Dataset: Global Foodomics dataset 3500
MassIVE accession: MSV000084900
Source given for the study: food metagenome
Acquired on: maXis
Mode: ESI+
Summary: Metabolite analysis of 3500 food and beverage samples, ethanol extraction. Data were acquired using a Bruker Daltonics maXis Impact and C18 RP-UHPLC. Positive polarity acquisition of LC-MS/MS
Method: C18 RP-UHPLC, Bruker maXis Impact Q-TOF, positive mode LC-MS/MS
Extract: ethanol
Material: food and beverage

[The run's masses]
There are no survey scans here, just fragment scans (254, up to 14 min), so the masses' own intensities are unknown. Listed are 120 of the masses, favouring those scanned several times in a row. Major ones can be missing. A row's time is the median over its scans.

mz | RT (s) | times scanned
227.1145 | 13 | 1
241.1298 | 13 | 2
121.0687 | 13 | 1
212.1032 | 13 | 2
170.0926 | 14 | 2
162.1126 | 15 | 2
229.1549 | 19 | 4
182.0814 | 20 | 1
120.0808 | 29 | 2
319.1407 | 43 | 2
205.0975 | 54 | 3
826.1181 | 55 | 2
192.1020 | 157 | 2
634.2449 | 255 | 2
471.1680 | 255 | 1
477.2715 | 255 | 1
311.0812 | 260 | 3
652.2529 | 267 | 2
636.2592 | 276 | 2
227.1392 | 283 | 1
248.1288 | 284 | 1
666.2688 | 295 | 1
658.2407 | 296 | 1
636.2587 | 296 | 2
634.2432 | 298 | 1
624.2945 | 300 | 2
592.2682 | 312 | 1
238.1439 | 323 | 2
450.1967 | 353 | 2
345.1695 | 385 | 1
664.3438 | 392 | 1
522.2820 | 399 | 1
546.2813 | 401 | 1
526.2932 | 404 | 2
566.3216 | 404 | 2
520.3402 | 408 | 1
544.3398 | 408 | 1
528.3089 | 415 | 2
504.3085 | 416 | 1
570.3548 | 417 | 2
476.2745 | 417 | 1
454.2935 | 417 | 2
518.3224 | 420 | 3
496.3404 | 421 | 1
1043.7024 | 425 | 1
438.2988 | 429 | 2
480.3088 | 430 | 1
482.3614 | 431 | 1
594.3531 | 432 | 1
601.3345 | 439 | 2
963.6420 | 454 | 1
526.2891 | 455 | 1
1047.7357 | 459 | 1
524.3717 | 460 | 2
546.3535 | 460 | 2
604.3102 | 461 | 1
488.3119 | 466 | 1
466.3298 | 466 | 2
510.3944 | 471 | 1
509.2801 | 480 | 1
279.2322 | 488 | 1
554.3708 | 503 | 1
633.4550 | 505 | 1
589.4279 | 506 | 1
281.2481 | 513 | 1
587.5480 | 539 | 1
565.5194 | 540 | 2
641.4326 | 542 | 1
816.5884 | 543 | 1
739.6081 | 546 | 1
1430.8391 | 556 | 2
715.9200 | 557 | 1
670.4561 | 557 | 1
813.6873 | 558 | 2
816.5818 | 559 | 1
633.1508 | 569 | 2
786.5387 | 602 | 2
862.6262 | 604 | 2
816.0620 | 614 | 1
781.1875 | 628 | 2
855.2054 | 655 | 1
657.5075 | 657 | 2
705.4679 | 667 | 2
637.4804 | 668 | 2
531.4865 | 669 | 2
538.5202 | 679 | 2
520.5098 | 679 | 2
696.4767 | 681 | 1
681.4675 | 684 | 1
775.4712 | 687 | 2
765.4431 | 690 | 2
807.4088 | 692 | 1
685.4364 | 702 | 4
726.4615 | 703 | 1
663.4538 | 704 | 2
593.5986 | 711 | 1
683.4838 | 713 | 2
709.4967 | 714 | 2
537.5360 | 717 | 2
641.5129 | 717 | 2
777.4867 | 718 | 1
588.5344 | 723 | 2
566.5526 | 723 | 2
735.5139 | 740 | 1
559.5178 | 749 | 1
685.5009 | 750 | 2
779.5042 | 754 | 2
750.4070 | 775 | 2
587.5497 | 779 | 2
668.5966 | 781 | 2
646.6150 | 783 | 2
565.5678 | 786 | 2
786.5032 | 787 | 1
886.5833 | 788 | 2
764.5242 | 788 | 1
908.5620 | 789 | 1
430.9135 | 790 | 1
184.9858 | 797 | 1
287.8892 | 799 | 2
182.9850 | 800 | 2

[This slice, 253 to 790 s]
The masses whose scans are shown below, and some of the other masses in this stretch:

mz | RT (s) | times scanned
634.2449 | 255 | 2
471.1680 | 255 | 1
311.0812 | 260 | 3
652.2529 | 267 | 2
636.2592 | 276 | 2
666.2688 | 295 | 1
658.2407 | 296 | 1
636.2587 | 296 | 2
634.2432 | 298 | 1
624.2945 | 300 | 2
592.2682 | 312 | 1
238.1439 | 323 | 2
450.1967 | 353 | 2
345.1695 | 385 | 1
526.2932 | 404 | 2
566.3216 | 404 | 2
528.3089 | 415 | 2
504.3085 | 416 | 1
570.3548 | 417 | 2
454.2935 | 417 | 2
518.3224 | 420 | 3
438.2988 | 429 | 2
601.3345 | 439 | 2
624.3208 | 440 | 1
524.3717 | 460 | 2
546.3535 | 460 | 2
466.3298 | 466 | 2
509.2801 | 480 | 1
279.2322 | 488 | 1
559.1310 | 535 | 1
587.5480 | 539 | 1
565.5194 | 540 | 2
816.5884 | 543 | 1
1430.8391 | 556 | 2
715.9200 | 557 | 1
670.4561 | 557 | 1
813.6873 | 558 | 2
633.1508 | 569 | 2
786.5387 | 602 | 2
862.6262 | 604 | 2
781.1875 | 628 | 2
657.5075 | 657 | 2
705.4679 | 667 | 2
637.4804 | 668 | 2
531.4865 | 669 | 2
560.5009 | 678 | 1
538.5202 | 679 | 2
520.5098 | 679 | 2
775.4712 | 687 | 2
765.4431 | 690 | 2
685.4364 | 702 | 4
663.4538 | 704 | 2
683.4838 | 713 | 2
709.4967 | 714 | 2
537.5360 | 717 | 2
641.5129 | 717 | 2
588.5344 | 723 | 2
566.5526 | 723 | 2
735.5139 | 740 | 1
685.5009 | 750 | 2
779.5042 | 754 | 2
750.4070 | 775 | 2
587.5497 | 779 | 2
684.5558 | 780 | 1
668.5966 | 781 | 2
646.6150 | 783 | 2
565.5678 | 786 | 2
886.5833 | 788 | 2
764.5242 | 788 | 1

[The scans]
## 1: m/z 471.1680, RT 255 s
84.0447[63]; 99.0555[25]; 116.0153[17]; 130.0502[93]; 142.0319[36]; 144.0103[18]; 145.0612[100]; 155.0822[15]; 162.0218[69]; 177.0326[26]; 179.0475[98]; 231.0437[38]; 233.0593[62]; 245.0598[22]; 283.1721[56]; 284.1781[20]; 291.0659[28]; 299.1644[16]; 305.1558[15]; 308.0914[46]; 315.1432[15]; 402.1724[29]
Fragments with one fitting formula: 155.0822 C7H11N2O2+, 145.0612 C5H9N2O3+, 130.0502 C5H8NO3+, 99.0555 C4H7N2O+, 84.0447 C4H6NO+. Possible markers: 84.0447 (glutamate or glutamine fragment).

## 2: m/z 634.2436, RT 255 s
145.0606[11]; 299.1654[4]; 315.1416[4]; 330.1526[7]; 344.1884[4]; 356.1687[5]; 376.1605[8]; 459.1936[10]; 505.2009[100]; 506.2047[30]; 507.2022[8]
Precursor loses C5H7NO3 to 505.2009. Fragments with one fitting formula: 145.0606 C5H9N2O3+.

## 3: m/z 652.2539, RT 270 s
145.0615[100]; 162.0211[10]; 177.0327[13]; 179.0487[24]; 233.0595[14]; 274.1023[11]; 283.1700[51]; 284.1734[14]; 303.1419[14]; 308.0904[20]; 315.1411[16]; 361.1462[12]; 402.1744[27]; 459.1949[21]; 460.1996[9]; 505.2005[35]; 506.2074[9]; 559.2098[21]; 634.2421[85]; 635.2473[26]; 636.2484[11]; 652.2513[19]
Likely formula C30H41N3O11S ([M+H]+, ion C30H42N3O11S+). Estimated probability 0.75. Class: Carboxylic acids and derivatives.
Fragment ions:
- m/z 145.0615 C5H9N2O3+
- m/z 303.1419 C18H23O2S+
- m/z 308.0904 C10H18N3O6S+
- m/z 402.1744 C22H28NO4S+
- m/z 459.1949 C24H31N2O5S+
- m/z 505.2005 C25H33N2O7S+
- m/z 506.2074 C22H36NO10S+
- m/z 559.2098 C28H35N2O8S+
- m/z 634.2421 C30H40N3O10S+
- m/z 652.2513 C30H42N3O11S+ precursor

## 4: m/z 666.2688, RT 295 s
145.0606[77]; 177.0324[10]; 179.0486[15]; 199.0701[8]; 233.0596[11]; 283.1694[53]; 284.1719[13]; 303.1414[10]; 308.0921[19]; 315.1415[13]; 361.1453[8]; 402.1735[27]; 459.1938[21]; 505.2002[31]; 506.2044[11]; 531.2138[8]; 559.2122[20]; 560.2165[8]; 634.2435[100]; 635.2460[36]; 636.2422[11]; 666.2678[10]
Precursor loses CH4O to 634.2435. Fragments with one fitting formula: 145.0606 C5H9N2O3+.

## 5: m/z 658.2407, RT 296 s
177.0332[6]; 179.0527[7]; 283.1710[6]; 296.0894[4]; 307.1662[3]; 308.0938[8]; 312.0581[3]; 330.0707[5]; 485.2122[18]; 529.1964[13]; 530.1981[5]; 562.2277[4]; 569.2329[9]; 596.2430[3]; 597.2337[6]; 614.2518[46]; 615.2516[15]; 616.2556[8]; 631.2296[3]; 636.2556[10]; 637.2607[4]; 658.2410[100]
Precursor loses CO2 to 614.2518, C5H7NO3 to 529.1964.

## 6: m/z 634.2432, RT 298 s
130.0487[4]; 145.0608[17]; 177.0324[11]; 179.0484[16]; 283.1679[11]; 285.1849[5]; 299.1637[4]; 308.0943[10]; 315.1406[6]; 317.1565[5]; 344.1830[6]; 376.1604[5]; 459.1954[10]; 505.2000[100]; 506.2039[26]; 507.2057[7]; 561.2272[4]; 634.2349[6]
Precursor loses C5H7NO3 to 505.2000. Fragments with one fitting formula: 145.0608 C5H9N2O3+.

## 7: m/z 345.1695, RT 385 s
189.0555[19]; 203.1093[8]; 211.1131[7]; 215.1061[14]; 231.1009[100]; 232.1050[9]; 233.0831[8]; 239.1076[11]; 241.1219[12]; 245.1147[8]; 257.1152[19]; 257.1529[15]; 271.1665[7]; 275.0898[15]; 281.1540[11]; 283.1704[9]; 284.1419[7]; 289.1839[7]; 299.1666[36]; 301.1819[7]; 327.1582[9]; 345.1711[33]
Tentatively Galdosol, CC(C)c1cc2c(c(O)c1O)C13CCCC(C)(C)C1C(OC3=O)C2=O (C20H24O5, [M+H]+). Estimated probability 0.62. Class: Prenol lipids.
Fragment ions:
- m/z 189.0555 C11H9O3+
- m/z 215.1061 C14H15O2+
- m/z 231.1009 C14H15O3+
- m/z 239.1076 C16H15O2+
- m/z 241.1219 C16H17O2+
- m/z 257.1529 C17H21O2+
- m/z 281.1540 C19H21O2+
- m/z 283.1704 C19H23O2+
- m/z 327.1582 C20H23O4+
- m/z 345.1711 C20H25O5+ precursor
Structure candidates for C20H24O5 [M+H]+, most likely first:
- Galdosol, CC(C)c1cc2c(c(O)c1O)C13CCCC(C)(C)C1C(OC3=O)C2=O, p=62%
- CC(C)c1cc2c(c(O)c1O)C13CCCC(C)(C)C1C(=O)C2OC3=O, p=11%
- rosmadial, CC(C)c1cc(C=O)c2c(c1O)OC(=O)C21CCCC(C)(C)C1C=O, p=9%
- none of these, p=18%

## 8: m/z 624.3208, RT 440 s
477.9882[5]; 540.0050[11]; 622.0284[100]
Ion formula probably C28H50NO14+. The call may need more than this one scan. Much of the strong signal is not assigned to this ion.

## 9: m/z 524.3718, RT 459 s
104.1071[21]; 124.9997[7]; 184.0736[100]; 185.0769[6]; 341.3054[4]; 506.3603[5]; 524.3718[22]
lysophosphatidylcholine; LPC 18:0; C26H54NO7P; [M+H]+.
Fragment ions:
- m/z 104.1071 C5H14NO+
- m/z 124.9997 C2H6O4P+
- m/z 184.0736 C5H15NO4P+
- m/z 341.3054 C21H41O3+
- m/z 506.3603 C26H53NO6P+
- m/z 524.3718 C26H55NO7P+ precursor

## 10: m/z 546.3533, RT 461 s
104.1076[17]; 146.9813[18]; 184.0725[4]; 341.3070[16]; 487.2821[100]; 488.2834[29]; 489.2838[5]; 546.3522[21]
Comes out with scan 9, and together they fit one molecule, C26H54NO7P, as [M+H]+ there and [M+Na]+ here. That would make the ion C26H54NNaO7P+.

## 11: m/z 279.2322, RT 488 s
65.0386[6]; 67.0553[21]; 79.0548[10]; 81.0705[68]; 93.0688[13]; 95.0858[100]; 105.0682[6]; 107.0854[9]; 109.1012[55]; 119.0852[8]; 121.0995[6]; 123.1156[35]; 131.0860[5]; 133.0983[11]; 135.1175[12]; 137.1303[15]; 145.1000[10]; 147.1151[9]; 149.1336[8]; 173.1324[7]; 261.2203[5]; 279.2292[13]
Probably FA 18:3, C18H30O2, as [M+H]+. Estimated probability 0.82.
Fragment ions:
- m/z 65.0386 C5H5+
- m/z 67.0553 C5H7+
- m/z 79.0548 C6H7+
- m/z 81.0705 C6H9+
- m/z 95.0858 C7H11+
- m/z 107.0854 C8H11+
- m/z 109.1012 C8H13+
- m/z 119.0852 C9H11+
- m/z 131.0860 C10H11+
- m/z 135.1175 C10H15+
- m/z 149.1336 C11H17+
- m/z 279.2292 C18H31O2+ precursor

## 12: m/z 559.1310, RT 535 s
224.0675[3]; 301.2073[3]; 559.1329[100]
Reads as siloxane background ion. This scan alone may not settle the call. Estimated probability 0.93.

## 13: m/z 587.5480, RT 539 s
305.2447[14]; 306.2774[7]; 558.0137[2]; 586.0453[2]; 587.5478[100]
Tentatively N-[2-(hexadecanoylamino)ethyl]octadecanamide, CCCCCCCCCCCCCCCCCC(=O)NCCNC(=O)CCCCCCCCCCCCCCC or a related isomer (C36H72N2O2, [M+Na]+). This ion alone may not settle the call. Estimated probability 0.66.
Fragment ions:
- m/z 305.2447 C18H34NaO2+
- m/z 306.2774 C18H37NNaO+
- m/z 587.5478 C36H72N2NaO2+ precursor

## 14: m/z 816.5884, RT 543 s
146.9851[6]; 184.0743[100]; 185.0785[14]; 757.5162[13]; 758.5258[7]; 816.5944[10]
Ion formula probably C46H84NNaO7P+. Estimated probability 0.85.
Fragment ions:
- m/z 146.9851 C4H4O4P+
- m/z 757.5162 C43H75NaO7P+
- m/z 816.5944 C46H84NNaO7P+ precursor

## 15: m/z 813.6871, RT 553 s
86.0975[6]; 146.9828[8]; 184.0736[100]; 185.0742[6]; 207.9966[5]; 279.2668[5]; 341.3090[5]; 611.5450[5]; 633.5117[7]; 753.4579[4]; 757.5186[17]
Likely formula C47H93N2O6P ([M+H]+, ion C47H94N2O6P+). This scan alone may not settle the call. Estimated probability 0.86.
Fragment ions:
- m/z 86.0975 C5H12N+
- m/z 184.0736 C5H15NO4P+

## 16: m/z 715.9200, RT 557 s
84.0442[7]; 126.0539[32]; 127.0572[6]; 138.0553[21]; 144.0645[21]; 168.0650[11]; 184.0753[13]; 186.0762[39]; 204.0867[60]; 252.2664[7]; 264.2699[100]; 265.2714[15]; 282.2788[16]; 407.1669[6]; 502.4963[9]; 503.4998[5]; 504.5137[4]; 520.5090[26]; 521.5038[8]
Fragments with one fitting formula: 138.0553 C7H8NO2+, 84.0442 C4H6NO+.

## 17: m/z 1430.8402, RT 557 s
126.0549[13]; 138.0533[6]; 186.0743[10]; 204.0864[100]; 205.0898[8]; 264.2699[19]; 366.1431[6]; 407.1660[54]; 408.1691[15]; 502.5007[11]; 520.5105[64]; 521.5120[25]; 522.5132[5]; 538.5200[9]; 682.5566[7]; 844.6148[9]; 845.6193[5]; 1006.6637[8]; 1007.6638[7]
Likely formula C68H123N3O28 ([M+H]+, ion C68H124N3O28+). Estimated probability 0.98. Class: Sphingolipids.
Fragment ions:
- m/z 126.0549 C6H8NO2+
- m/z 204.0864 C8H14NO5+
- m/z 264.2699 C18H34N+
- m/z 502.5007 C34H64NO+
- m/z 1006.6637 C47H96N3O19+
Structure candidates for C68H123N3O28 [M+H]+, most likely first:
- Forssman d18:1/16:0, CCCCCCCCCCCCCC=CC(O)C(COC1OC(CO)C(OC2OC(CO)C(OC3OC(CO)C(O)C(OC4OC(CO)C(O)C(OC5OC(CO)C(O)C(O)C5NC(C)=O)C4NC(C)=O)C3O)C(O)C2O)C(O)C1O)NC(=O)CCCCCCCCCCCCCCC, p=19%
- i-Forssman d18:1/16:0, CCCCCCCCCCCCCC=CC(O)C(COC1OC(CO)C(OC2OC(CO)C(O)C(OC3OC(CO)C(O)C(OC4OC(CO)C(O)C(OC5OC(CO)C(O)C(O)C5NC(C)=O)C4NC(C)=O)C3O)C2O)C(O)C1O)NC(=O)CCCCCCCCCCCCCCC, p=17%
- CCCCCCCCCCCCCC=CC(O)C(COC1OC(CO)C(OC2OC(CO)C(OC3OC(CO)C(O)C(OC4OC(COC5OC(CO)C(O)C(O)C5NC(C)=O)C(O)C(O)C4NC(C)=O)C3O)C(O)C2O)C(O)C1O)NC(=O)CCCCCCCCCCCCCCC, p=4%
- none of these, p=60%

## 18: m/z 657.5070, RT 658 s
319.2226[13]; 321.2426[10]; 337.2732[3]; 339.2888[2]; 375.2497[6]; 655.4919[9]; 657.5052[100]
Composition C39H70NaO6+; not identified further. This scan alone may not settle the call.

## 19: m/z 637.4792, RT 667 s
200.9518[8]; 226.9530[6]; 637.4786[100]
Ion formula probably C39H66NaO5+. This scan alone may not settle the call.

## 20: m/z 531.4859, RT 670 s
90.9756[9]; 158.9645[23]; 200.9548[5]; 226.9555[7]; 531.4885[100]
Composition C32H64N2NaO2+; not identified further. This ion alone may not settle the call.

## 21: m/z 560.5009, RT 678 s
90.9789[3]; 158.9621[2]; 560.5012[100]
Probably Cer 34:1;O2, C34H67NO3, as [M+Na]+. This ion alone may not settle the call. Estimated probability 0.81.

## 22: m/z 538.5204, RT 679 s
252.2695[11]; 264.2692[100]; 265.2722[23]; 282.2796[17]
Appears at about the same time as scan 21, and the two masses fit one molecule, C34H67NO3, as [M+Na]+ there and [M+H]+ here. The fragments point to ceramide: Cer 18:1;O2/16:0, C34H67NO3, [M+H]+. Double-bond positions are not determined.
Fragment ions:
- m/z 252.2695 C17H34N+
- m/z 264.2692 C18H34N+
- m/z 282.2796 C18H36NO+

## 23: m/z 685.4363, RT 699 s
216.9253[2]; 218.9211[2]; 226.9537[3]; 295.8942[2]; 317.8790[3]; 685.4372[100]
Composition C42H63NaO4P+; not identified further. This ion alone may not settle the call.

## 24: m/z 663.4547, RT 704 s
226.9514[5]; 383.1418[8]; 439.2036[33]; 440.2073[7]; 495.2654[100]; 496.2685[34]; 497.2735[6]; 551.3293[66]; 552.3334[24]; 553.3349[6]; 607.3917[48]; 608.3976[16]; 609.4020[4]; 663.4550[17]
[M+H]+ of Tris(2,4-di-tert-butylphenyl)phosphate (C42H63O4P); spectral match. CC(C)(C)c1ccc(OP(=O)(Oc2ccc(C(C)(C)C)cc2C(C)(C)C)Oc2ccc(C(C)(C)C)cc2C(C)(C)C)c(C(C)(C)C)c1.
Fragment ions:
- m/z 383.1418 C22H24O4P+
- m/z 439.2036 C26H32O4P+
- m/z 495.2654 C30H40O4P+
- m/z 551.3293 C34H48O4P+
- m/z 607.3917 C38H56O4P+
- m/z 663.4550 C42H64O4P+ precursor

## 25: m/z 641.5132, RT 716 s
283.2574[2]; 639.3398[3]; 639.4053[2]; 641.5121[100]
Ion formula probably C39H70NaO5+. This scan alone may not settle the call.

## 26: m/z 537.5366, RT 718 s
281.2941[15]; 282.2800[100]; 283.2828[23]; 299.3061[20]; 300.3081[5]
Tentatively N-[2-(hexadecanoylamino)ethyl]hexadecanamide, CCCCCCCCCCCCCCCC(=O)NCCNC(=O)CCCCCCCCCCCCCCC or a related isomer (C34H68N2O2, [M+H]+). Estimated probability 0.68.
Fragment ions:
- m/z 282.2800 C18H36NO+
- m/z 299.3061 C18H39N2O+

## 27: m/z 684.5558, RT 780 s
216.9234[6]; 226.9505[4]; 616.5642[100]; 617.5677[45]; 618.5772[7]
Reads as inorganic or metal-containing ion. Estimated probability 0.80.

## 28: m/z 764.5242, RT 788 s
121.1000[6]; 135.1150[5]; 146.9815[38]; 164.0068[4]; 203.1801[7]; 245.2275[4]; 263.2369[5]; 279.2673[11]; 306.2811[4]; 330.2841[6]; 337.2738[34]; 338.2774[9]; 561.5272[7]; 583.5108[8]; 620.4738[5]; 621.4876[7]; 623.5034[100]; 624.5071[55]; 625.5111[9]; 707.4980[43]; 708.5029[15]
Composition C43H75NO8P+; not identified further. This scan alone may not settle the call.

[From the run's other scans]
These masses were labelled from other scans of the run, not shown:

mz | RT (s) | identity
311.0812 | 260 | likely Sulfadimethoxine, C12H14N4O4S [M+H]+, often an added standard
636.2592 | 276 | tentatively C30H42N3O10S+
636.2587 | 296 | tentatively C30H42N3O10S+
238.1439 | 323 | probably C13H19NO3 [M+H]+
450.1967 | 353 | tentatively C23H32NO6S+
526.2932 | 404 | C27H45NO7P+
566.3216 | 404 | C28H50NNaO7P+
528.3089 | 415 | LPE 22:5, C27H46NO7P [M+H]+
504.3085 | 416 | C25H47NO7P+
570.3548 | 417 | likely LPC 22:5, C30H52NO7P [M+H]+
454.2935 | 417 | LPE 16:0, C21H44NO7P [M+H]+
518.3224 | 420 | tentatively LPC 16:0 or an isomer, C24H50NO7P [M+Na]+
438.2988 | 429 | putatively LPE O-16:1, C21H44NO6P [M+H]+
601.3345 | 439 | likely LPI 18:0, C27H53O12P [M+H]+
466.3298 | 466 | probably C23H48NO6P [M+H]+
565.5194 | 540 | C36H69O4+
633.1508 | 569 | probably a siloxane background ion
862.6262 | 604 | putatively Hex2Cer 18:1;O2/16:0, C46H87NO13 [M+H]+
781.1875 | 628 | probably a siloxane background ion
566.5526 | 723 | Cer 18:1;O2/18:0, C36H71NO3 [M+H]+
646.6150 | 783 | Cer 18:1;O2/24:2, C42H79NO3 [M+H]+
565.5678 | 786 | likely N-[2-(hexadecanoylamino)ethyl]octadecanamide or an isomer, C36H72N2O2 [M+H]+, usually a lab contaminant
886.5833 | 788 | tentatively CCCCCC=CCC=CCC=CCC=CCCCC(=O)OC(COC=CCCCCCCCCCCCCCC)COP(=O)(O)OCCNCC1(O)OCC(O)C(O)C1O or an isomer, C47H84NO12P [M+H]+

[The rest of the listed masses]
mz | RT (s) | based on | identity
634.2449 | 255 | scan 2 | not assigned
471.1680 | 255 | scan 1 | not assigned
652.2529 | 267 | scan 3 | probably C30H41N3O11S [M+H]+
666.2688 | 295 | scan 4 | not assigned
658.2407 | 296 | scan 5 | not assigned
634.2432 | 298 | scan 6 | not assigned
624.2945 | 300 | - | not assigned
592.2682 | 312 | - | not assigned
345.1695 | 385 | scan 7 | tentatively Galdosol, C20H24O5 [M+H]+
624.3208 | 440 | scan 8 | tentatively C28H50NO14+ (the spectrum may be mixed)
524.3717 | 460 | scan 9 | LPC 18:0, C26H54NO7P [M+H]+
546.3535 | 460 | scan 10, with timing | probably [M+Na]+ of the molecule that gives 524.3717 (LPC 18:0)
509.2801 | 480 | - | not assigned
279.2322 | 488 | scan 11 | likely FA 18:3, C18H30O2 [M+H]+
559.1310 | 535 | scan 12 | probably a siloxane background ion
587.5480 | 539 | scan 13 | tentatively N-[2-(hexadecanoylamino)ethyl]octadecanamide or an isomer, C36H72N2O2 [M+Na]+, usually a lab contaminant
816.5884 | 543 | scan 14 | tentatively C46H84NNaO7P+
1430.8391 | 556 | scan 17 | probably C68H123N3O28 [M+H]+
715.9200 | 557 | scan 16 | not assigned
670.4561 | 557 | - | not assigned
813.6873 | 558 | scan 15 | probably C47H93N2O6P [M+H]+
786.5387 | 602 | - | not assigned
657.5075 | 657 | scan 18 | probably C39H70NaO6+
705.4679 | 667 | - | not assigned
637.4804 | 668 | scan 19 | tentatively C39H66NaO5+
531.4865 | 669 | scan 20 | probably C32H64N2NaO2+
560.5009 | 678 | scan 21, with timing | probably [M+Na]+ of the molecule that gives 538.5202 (Cer 18:1;O2/16:0)
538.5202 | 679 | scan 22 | Cer 18:1;O2/16:0, C34H67NO3 [M+H]+
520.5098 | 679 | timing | probably [M+H-H2O]+ of the molecule that gives 538.5202 (Cer 18:1;O2/16:0)
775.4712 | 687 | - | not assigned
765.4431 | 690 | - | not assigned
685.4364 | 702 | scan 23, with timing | probably [M+Na]+ of the molecule that gives 663.4538 (putatively Tris(2,4-di-tert-butylphenyl)phosphate), usually a lab contaminant
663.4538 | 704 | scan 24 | putatively Tris(2,4-di-tert-butylphenyl)phosphate, C42H63O4P [M+H]+, usually a lab contaminant
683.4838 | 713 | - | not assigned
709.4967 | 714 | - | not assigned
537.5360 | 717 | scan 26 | tentatively N-[2-(hexadecanoylamino)ethyl]hexadecanamide or an isomer, C34H68N2O2 [M+H]+, usually a lab contaminant
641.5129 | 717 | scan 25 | tentatively C39H70NaO5+
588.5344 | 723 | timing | probably [M+Na]+ of the molecule that gives 566.5526 (Cer 18:1;O2/18:0)
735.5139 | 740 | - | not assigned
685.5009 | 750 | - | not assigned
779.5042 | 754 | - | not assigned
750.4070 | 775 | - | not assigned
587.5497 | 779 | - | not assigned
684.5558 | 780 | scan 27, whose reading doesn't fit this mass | not assigned
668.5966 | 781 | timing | probably [M+Na]+ of the molecule that gives 646.6150 (Cer 18:1;O2/24:2)
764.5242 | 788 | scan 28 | probably C43H75NO8P+

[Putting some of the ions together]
- At 460 s, 2 masses probably come from one molecule, LPC 18:0 (C26H54NO7P): 524.3717 [M+H]+ and 546.3535 [M+Na]+.
- At 679 s, 3 masses probably come from one molecule, Cer 18:1;O2/16:0 (C34H67NO3): 538.5202 [M+H]+, 560.5009 [M+Na]+ and 520.5098 [M+H-H2O]+.
- At 704 s, 2 masses probably come from one molecule, putatively Tris(2,4-di-tert-butylphenyl)phosphate (C42H63O4P), usually a lab contaminant: 663.4538 [M+H]+ and 685.4364 [M+Na]+.
- At 723 s, 2 masses probably come from one molecule, Cer 18:1;O2/18:0 (C36H71NO3): 566.5526 [M+H]+ and 588.5344 [M+Na]+.
- At 783 s, 2 masses probably come from one molecule, Cer 18:1;O2/24:2 (C42H79NO3): 646.6150 [M+H]+ and 668.5966 [M+Na]+.